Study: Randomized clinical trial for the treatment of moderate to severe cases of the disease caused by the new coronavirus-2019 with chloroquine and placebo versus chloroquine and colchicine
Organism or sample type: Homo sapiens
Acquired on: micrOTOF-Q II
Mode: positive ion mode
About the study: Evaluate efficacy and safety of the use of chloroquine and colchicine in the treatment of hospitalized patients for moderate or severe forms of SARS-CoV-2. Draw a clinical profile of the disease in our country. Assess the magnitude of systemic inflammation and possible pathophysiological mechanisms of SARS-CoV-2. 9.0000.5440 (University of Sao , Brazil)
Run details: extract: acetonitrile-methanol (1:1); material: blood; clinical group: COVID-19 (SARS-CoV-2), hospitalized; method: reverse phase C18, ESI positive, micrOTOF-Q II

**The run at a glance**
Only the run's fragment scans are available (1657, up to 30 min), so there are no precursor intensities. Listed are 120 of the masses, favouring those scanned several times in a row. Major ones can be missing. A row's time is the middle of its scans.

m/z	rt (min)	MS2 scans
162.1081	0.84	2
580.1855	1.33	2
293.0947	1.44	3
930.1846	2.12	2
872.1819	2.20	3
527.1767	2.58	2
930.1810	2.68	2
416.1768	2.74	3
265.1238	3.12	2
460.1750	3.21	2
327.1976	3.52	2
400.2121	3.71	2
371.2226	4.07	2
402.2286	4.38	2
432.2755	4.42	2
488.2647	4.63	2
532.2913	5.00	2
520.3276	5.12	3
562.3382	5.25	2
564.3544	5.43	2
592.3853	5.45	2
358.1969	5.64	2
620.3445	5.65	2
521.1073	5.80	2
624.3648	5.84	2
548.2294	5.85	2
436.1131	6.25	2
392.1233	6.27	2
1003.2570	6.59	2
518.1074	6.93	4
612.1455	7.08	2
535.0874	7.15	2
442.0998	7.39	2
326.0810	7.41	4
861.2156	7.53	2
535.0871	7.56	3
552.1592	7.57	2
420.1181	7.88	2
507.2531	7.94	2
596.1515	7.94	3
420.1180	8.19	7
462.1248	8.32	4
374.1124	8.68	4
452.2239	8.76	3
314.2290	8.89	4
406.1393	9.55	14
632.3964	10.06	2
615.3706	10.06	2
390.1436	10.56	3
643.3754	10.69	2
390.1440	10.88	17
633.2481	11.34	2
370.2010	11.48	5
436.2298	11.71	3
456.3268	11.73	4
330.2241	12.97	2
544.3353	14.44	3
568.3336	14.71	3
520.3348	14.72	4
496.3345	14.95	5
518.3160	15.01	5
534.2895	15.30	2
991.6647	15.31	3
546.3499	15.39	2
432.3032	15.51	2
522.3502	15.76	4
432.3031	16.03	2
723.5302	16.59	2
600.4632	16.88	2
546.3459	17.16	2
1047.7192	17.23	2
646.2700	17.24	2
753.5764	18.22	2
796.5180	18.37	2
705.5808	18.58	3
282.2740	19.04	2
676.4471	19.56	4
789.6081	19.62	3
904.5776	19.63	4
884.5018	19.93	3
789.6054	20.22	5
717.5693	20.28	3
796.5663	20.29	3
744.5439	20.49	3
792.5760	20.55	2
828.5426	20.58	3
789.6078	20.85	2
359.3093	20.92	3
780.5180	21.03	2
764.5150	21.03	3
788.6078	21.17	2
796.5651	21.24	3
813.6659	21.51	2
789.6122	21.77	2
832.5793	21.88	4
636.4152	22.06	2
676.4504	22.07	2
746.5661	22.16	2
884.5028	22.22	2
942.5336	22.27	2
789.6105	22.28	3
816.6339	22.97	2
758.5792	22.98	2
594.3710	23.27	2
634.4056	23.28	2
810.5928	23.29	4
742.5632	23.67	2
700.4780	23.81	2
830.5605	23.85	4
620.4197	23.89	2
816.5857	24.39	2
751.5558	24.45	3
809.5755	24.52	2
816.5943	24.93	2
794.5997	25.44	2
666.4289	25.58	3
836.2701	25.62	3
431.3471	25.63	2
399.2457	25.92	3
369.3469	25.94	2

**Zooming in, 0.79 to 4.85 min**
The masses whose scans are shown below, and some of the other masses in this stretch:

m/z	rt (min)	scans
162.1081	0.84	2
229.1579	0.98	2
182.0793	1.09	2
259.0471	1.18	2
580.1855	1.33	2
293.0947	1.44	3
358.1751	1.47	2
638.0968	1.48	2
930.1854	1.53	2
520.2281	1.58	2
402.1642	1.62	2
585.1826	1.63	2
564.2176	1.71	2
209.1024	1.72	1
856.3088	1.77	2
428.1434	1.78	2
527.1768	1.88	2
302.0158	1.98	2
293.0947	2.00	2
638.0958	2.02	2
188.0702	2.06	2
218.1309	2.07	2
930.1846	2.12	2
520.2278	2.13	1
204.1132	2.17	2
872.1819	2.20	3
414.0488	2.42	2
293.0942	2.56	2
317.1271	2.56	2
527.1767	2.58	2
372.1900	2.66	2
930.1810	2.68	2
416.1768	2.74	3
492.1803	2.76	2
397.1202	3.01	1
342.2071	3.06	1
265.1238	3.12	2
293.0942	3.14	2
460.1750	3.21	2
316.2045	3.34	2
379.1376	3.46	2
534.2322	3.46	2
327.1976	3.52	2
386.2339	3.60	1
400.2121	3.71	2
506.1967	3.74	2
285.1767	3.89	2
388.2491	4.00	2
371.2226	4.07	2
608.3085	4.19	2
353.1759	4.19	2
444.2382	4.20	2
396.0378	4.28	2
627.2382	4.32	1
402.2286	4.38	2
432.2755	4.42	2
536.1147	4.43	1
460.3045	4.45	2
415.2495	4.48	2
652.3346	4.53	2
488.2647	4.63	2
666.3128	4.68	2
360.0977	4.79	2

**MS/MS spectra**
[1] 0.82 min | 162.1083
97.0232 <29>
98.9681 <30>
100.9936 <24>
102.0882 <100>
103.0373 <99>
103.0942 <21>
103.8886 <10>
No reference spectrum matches. Formula: undetermined. Mass differences fit C2H4O2 to 102.0882.

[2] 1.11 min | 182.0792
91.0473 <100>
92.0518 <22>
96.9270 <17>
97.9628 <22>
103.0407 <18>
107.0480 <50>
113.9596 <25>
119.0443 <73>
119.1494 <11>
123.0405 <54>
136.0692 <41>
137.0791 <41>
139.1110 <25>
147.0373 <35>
Tentative composition C9H12NO3+. Much of the strong signal is not assigned to this ion.

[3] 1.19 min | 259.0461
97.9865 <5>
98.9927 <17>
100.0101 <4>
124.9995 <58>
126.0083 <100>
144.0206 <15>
Likely formula C8H10N4O4S ([M+H]+, ion C8H11N4O4S+). (p = 0.81).
Possible structures for C8H10N4O4S [M+H]+ (probability):
- CON=C(C(=O)NCC(=O)O)c1csc(N)n1 (in silico) (0.19)
- not listed (0.81)
Fragment ions:
- 97.9865: C3NO3+
- 144.0206: C4H6N3OS+

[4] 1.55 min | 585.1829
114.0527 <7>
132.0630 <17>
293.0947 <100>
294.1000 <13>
The ion is C20H33N4O16+. (p = 0.98) Likely class: Carboxylic acids and derivatives.

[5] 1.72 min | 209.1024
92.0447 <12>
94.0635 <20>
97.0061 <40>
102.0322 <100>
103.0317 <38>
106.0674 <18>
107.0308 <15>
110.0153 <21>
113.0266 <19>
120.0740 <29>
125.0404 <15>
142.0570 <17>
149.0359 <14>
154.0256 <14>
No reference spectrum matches. Formula: undetermined.

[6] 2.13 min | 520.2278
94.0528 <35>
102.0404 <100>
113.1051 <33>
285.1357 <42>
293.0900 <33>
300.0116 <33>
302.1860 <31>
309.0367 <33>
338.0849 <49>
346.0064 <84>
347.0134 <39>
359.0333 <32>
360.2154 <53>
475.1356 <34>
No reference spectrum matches. Formula: undetermined.

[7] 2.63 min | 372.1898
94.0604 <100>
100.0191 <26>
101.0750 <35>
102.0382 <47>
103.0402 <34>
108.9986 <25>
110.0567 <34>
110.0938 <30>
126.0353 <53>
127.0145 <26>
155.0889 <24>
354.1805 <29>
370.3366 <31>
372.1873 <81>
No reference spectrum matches. Formula: undetermined. Mass differences fit H2O to 354.1805.

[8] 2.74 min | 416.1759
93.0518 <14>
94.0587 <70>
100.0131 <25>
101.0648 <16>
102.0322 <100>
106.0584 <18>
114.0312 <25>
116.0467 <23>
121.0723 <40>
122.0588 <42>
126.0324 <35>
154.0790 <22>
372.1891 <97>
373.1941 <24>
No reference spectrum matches. Formula: undetermined. Mass differences fit CO2 to 372.1891.

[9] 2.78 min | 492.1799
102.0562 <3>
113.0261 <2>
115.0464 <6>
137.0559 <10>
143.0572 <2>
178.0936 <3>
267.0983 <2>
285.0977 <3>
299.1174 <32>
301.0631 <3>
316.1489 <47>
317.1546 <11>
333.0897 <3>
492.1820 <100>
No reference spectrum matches. Formula: undetermined. Mass differences fit C6H8O6 to 316.1489. By mass alone: 102.0562 C4H8NO2+.

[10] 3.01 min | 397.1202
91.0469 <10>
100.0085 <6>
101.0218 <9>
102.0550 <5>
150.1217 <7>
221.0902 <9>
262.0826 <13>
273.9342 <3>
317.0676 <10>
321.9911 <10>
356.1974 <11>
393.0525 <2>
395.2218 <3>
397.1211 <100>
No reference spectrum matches. Formula: undetermined. Mass differences fit C6H8O6 to 221.0902. By mass alone: 150.1217 C5H16N3O2+, 102.0550 C4H8NO2+.

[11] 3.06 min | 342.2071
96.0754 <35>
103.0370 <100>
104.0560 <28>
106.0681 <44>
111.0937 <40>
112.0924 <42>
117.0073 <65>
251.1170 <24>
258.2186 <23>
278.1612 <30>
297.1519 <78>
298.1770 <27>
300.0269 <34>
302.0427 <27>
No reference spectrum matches. Formula: undetermined. Mass differences fit C2H7N to 297.1519. By mass alone: 103.0370 C4H7O3+.

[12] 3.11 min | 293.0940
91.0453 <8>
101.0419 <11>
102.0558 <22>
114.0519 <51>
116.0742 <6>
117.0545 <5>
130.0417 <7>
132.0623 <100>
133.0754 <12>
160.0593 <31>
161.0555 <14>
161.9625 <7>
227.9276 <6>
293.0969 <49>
Tentative composition C10H17N2O8+. This scan alone may not settle the call.

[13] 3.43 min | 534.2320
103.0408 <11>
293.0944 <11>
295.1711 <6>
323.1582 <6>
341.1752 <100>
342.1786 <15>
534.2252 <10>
Tentative composition C27H36NO10+. (p = 0.54).
Fragment ions:
- 293.0944: C22H13O+
- 295.1711: C20H23O2+
- 341.1752: C21H25O4+

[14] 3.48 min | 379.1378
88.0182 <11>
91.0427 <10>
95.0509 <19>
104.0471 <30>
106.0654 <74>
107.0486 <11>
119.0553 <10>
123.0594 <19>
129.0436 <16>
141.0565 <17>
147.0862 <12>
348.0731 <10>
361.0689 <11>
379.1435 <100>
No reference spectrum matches. Formula: undetermined. By mass alone: 106.0654 C7H8N+.

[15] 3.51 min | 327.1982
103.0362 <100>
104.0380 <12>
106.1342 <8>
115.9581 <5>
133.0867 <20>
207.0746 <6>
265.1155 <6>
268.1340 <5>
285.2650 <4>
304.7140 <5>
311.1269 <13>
Tentative composition C14H31O8+. Much of the strong signal is not assigned to this ion.

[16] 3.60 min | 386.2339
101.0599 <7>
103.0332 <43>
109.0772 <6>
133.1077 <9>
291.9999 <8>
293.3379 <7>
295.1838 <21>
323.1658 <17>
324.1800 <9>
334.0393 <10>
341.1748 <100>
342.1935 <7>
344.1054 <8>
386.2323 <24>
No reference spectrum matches. Formula: undetermined. Mass differences fit C2H7N to 341.1748. By mass alone: 109.0772 C6H9N2+.

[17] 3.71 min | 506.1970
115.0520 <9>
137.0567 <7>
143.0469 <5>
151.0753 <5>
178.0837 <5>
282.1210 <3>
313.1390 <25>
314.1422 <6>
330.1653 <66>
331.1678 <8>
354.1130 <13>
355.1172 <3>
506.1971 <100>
The ion is C25H32NO10+. (p = 0.90). Likely class: Isoquinolines and derivatives.
Fragment ions:
- 151.0753: C9H11O2+
- 506.1971: C25H32NO10+ (precursor)

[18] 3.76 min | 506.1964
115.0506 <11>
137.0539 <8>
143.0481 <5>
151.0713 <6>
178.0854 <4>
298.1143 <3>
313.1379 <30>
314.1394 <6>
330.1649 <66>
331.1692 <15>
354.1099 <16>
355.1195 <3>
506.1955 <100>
Likely formula C25H31NO10 ([M+H]+, ion C25H32NO10+). (p = 0.89). Likely class: Isoquinolines and derivatives.
Fragment ions:
- 143.0481: C10H7O+
- 178.0854: C10H12NO2+
- 298.1143: C10H20NO9+
- 506.1955: C25H32NO10+ (precursor)

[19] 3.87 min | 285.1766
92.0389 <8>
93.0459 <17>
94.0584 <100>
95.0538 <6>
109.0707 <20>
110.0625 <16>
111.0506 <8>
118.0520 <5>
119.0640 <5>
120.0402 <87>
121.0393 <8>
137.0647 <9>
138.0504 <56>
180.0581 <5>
The ion is C14H25N2O4+. This scan alone may not settle the call. Much of the strong signal is not assigned to this ion.

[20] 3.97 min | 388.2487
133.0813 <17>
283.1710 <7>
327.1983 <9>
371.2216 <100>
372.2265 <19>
The ion is C16H38NO9+. This scan alone may not settle the call.

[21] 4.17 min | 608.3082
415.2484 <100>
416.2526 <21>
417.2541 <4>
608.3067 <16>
Likely formula C24H46O16 ([M+NH4]+, ion C24H50NO16+). (p = 0.95).
Possible structures for C24H46O16 [M+NH4]+ (probability):
- O=C(O)C1OC(OCCOCCOCCOCCOCCOCCOCCOCCOCCO)C(O)C(O)C1O (in silico) (0.19)
- not listed (0.81)
Fragment ions:
- 415.2484: C18H39O10+
- 608.3067: C24H50NO16+ (precursor)

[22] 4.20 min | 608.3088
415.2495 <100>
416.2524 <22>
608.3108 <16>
Likely formula C24H46O16 ([M+NH4]+, ion C24H50NO16+). (p = 0.95).
Possible structures for C24H46O16 [M+NH4]+ (probability):
- O=C(O)C1OC(OCCOCCOCCOCCOCCOCCOCCOCCOCCO)C(O)C(O)C1O (in silico) (0.19)
- not listed (0.81)
Fragment ions:
- 415.2495: C18H39O10+
- 608.3108: C24H50NO16+ (precursor)

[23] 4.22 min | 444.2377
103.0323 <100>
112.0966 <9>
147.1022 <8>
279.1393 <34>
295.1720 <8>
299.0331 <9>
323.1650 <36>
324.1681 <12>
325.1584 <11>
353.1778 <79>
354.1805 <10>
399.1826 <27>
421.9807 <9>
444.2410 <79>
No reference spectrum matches. Formula: undetermined. Mass differences fit C2H7N to 399.1826, C3H9NO2 to 353.1778.

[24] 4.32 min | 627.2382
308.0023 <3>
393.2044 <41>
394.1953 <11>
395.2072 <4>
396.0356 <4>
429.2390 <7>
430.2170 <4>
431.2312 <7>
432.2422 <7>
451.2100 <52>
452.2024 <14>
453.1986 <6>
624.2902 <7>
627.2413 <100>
Tentative composition C31H40NaO12+. (p = 0.54)

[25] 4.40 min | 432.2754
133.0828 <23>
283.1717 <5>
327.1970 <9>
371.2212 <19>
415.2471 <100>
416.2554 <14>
The ion is C18H42NO10+. This scan alone may not settle the call.

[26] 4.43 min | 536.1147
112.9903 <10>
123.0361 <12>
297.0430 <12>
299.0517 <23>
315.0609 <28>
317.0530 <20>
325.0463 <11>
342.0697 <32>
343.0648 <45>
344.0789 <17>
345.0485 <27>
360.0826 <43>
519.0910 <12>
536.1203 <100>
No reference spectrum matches. Ranked ion formulas (unconfirmed): C23H26N3O8S2+ 0.39; C19H26N3O13S+ 0.16. Mass differences fit NH3 to 519.0910, C6H8O6 to 360.0826.

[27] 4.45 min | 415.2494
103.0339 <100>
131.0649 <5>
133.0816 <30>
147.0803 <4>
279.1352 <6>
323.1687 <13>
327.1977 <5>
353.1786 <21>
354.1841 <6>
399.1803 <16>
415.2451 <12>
Tentative composition C18H39O10+. This scan alone may not settle the call. Much of the strong signal is not assigned to this ion.

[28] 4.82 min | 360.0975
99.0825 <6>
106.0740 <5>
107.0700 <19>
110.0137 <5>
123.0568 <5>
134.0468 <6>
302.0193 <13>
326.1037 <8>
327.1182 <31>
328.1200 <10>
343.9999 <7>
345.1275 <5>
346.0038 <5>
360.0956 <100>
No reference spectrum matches. Ranked ion formulas (unconfirmed): C17H18N3O4S+ 0.14. By mass alone: 107.0700 C4H11O3+.

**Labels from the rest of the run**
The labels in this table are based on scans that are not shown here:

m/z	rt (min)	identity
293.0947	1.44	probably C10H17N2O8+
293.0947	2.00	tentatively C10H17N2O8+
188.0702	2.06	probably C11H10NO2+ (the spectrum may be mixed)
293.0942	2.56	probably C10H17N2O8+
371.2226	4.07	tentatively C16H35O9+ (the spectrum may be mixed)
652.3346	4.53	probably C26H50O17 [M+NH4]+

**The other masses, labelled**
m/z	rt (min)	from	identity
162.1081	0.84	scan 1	unknown
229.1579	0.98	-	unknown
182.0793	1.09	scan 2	tentatively C9H12NO3+ (the spectrum may be mixed)
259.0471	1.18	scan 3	probably C8H10N4O4S [M+H]+
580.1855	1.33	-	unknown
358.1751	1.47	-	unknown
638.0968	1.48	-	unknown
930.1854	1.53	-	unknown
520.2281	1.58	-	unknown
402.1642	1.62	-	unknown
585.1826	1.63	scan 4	C20H33N4O16+
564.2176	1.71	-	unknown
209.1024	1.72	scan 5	unknown
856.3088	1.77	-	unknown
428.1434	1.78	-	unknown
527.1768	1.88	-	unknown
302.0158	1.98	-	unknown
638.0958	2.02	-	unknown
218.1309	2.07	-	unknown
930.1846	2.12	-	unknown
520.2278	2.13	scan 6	unknown
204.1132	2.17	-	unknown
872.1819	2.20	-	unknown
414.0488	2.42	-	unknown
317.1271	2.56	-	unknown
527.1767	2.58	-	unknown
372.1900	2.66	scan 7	unknown
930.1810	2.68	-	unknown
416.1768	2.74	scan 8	unknown
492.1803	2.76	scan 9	unknown
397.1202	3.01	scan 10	unknown
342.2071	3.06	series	likely an ethoxylated polymer, in a series with steps of C2H4O
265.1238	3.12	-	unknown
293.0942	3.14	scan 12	tentatively C10H17N2O8+
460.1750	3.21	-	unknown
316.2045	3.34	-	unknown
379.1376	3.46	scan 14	unknown
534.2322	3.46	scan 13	tentatively C27H36NO10+
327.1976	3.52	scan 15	tentatively C14H31O8+ (the spectrum may be mixed)
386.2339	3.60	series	likely an ethoxylated polymer, in a series with steps of C2H4O
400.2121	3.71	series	likely an ethoxylated polymer, in a series with steps of C2H4O
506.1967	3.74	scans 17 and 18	probably C25H31NO10 [M+H]+
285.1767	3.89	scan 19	probably C14H25N2O4+ (the spectrum may be mixed)
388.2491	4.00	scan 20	probably C16H38NO9+
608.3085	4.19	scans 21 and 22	probably C24H46O16 [M+NH4]+
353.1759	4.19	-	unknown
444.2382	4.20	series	likely an ethoxylated polymer, in a series with steps of C2H4O
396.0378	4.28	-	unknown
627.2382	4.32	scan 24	tentatively C31H40NaO12+
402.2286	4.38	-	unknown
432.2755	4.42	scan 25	probably C18H42NO10+
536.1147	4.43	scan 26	unknown
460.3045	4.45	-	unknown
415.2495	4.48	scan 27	tentatively C18H39O10+ (the spectrum may be mixed)
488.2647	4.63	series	likely an ethoxylated polymer, in a series with steps of C2H4O
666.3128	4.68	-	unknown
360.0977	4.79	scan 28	unknown